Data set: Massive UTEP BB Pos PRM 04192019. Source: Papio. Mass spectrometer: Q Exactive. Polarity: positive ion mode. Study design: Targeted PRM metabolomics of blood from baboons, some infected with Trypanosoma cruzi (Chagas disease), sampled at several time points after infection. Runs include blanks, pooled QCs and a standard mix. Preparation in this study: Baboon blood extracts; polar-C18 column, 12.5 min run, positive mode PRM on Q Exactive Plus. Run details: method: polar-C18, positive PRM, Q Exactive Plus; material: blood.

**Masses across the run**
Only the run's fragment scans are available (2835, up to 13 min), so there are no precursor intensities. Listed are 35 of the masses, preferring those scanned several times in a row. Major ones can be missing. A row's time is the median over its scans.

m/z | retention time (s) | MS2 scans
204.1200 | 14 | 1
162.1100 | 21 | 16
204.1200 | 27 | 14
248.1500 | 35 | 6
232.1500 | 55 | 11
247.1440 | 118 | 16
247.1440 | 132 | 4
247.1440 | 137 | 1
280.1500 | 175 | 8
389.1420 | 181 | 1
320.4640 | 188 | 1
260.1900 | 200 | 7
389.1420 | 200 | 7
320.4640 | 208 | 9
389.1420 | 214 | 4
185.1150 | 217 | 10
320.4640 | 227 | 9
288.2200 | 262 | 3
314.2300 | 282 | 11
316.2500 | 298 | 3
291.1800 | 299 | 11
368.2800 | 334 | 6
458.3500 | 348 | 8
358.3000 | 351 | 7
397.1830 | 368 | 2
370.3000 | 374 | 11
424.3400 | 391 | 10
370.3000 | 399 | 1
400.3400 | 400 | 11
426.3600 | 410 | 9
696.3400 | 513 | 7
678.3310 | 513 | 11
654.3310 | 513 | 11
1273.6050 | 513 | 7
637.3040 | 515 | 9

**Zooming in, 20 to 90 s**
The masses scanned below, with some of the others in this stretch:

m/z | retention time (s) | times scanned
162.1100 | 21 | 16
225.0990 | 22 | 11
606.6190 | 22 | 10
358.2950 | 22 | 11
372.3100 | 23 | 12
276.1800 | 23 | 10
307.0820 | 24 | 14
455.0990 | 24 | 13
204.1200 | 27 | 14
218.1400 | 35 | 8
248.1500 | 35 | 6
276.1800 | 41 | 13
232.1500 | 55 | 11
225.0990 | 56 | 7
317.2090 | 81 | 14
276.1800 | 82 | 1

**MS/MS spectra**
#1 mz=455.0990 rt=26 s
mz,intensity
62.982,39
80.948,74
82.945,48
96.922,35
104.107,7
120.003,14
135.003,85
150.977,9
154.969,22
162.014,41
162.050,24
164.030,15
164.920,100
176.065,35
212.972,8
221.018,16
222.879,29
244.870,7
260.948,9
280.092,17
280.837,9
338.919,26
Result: Likely inorganic or metal-containing ion. This scan alone may not settle the call. Estimated probability 0.78.

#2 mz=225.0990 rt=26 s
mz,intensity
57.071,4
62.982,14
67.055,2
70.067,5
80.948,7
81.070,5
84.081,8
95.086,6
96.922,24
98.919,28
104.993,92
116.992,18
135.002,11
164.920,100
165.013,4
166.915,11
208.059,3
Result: Likely inorganic or metal-containing ion. This scan alone may not settle the call. Estimated probability 0.78.

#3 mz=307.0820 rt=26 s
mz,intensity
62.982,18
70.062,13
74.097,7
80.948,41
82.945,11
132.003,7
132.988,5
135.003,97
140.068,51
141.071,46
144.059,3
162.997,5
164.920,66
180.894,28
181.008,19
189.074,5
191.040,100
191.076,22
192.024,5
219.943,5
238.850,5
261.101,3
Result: By mass alone: 141.071 C11H9+, 74.097 C4H12N+. Formula: undetermined. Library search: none.

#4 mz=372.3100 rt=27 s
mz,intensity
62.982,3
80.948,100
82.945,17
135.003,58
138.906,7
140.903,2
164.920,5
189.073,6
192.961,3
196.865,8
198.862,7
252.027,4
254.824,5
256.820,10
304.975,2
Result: Tentative composition C21H42NO4+. This scan alone may not settle the call. Some main peaks are unassigned, so the spectrum may be mixed.

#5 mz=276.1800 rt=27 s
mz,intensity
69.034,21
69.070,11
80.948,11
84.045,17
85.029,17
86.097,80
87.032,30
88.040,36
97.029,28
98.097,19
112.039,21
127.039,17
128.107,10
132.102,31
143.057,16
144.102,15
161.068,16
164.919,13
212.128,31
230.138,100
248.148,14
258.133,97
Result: Likely inorganic or metal-containing ion. This scan alone may not settle the call. Estimated probability 0.78.

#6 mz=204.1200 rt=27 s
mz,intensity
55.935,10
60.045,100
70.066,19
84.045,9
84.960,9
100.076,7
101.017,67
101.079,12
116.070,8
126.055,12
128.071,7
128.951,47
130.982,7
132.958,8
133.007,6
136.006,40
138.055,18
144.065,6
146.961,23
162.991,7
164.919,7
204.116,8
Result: Likely inorganic or metal-containing ion. This scan alone may not settle the call. Estimated probability 0.78.

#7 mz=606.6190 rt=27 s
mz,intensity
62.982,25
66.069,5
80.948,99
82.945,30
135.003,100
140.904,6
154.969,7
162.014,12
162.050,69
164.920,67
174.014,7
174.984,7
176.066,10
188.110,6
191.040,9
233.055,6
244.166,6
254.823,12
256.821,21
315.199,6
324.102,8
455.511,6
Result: Likely inorganic or metal-containing ion. This scan alone may not settle the call. Estimated probability 0.78.

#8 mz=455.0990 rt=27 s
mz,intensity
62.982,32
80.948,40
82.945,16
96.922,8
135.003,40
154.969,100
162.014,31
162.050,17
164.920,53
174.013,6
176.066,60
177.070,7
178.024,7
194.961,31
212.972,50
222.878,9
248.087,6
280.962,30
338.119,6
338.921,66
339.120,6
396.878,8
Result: Likely inorganic or metal-containing ion. Estimated probability 0.80.

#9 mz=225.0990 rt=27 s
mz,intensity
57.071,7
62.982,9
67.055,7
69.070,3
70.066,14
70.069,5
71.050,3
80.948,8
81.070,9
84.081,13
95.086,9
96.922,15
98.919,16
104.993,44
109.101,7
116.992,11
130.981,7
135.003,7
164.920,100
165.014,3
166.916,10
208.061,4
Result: Likely inorganic or metal-containing ion. This scan alone may not settle the call. Estimated probability 0.78.

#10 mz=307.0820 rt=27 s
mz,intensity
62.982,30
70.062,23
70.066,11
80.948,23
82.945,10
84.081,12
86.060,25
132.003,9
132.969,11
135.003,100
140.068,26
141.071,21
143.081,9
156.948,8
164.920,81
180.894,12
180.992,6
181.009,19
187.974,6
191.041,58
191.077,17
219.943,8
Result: By mass alone: 141.071 C11H9+, 86.060 C4H8NO+, 84.081 C5H10N+, 70.066 C4H8N+. Formula: undetermined. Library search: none.

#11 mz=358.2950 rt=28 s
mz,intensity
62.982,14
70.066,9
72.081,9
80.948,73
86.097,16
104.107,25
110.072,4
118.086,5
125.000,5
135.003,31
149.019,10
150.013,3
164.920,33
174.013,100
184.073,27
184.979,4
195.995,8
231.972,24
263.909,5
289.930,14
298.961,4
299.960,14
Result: Tentative composition C20H40NO4+. The call may need more than this one scan. Some main peaks are unassigned, so the spectrum may be mixed.

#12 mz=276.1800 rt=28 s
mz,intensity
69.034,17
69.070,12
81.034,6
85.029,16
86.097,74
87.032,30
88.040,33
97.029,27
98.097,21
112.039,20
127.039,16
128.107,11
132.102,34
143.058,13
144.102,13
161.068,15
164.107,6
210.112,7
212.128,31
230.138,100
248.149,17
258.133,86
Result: Likely inorganic or metal-containing ion. This scan alone may not settle the call. Estimated probability 0.78.

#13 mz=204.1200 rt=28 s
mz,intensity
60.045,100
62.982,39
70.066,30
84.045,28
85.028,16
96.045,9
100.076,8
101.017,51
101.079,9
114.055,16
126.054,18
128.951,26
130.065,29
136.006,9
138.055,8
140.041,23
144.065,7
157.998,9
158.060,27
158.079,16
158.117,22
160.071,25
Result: Likely inorganic or metal-containing ion. This scan alone may not settle the call. Estimated probability 0.78.

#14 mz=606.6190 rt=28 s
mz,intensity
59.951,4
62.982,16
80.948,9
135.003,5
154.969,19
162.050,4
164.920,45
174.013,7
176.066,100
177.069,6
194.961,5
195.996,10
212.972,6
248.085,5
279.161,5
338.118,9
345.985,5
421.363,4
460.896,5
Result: Likely inorganic or metal-containing ion. This scan alone may not settle the call. Estimated probability 0.78.

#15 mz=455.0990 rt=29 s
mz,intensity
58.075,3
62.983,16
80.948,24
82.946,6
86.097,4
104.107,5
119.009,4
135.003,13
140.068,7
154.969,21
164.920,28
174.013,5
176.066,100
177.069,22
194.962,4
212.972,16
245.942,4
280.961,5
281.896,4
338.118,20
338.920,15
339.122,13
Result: Likely inorganic or metal-containing ion. This scan alone may not settle the call. Estimated probability 0.78.

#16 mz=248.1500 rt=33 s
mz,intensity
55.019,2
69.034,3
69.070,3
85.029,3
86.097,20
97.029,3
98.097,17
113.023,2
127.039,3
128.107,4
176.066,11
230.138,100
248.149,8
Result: C11H22NO5+; most likely C11H21NO5 as [M+H]+. No structure assigned. Estimated probability 0.98.
Fragment ions:
  86.097 C5H12N+ (loss of C6H10O5)
  98.097 C6H12N+ (loss of C5H10O5)
  230.138 C11H20NO4+ (loss of H2O)
  248.149 C11H22NO5+ (precursor)
Structure candidates for C11H21NO5 [M+H]+, most likely first:
  12% OCC1OC(O)(CN2CCCCC2)C(O)C1O
  5% 2-(hydroxymethyl)-6-piperidin-1-yloxane-3,4,5-triol, OCC1OC(N2CCCCC2)C(O)C(O)C1O
  83% not listed

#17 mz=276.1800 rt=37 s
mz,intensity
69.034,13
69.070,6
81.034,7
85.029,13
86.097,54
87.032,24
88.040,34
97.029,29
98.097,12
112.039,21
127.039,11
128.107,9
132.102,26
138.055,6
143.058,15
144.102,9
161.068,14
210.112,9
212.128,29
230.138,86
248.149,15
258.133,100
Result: Likely inorganic or metal-containing ion. This scan alone may not settle the call. Estimated probability 0.78.

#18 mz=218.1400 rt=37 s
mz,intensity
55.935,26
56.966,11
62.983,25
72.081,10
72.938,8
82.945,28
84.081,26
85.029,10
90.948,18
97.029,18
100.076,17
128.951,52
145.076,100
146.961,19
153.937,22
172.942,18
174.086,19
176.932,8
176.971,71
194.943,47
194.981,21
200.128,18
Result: Tentative composition C10H20NO4+. This scan alone may not settle the call. Some main peaks are unassigned, so the spectrum may be mixed.

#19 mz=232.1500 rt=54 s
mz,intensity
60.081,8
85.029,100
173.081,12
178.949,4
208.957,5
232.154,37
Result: By mass alone: 60.081 C3H10N+. Formula: undetermined. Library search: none.

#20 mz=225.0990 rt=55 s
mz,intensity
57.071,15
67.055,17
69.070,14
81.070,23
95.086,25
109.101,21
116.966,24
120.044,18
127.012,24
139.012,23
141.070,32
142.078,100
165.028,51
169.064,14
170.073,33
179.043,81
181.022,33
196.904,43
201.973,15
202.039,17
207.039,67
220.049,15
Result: By mass alone: 109.101 C8H13+, 95.086 C7H11+, 81.070 C6H9+, 69.070 C5H9+, 67.055 C5H7+, 57.071 C4H9+. Formula: undetermined. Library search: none.

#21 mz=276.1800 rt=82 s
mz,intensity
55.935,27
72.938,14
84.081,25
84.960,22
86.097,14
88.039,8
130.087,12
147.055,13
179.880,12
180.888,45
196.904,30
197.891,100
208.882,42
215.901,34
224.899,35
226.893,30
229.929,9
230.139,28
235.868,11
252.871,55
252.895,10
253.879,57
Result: Likely inorganic or metal-containing ion. Estimated probability 0.80.

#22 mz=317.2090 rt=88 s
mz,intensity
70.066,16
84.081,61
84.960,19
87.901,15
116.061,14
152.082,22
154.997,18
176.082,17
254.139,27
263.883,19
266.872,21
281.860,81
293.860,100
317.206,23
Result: By mass alone: 84.081 C5H10N+, 70.066 C4H8N+. Formula: undetermined. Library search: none.

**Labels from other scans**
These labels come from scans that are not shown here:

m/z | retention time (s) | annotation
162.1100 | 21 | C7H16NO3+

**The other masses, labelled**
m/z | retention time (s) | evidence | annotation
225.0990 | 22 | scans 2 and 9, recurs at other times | probably an inorganic or metal-containing ion (perhaps background, or a peak's tail)
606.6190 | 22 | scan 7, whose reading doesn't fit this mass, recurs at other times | unassigned (perhaps background, or a peak's tail)
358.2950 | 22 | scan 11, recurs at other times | tentatively C20H40NO4+ (the spectrum may be mixed) (perhaps background, or a peak's tail)
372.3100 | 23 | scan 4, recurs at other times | tentatively C21H42NO4+ (the spectrum may be mixed) (perhaps background, or a peak's tail)
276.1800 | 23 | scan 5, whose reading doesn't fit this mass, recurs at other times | unassigned (perhaps background, or a peak's tail)
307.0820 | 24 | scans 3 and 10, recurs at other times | unassigned (perhaps background, or a peak's tail)
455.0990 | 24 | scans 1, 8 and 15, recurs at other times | probably an inorganic or metal-containing ion (perhaps background, or a peak's tail)
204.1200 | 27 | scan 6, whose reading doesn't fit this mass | unassigned
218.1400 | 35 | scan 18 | tentatively C10H20NO4+ (the spectrum may be mixed)
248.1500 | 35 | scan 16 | probably C11H21NO5 [M+H]+
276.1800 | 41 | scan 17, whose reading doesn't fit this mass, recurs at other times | unassigned (perhaps background, or a peak's tail)
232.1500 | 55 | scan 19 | unassigned
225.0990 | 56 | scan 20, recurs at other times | unassigned (perhaps background, or a peak's tail)
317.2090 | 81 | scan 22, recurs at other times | unassigned (perhaps background, or a peak's tail)
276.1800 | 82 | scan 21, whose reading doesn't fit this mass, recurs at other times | unassigned (perhaps background, or a peak's tail)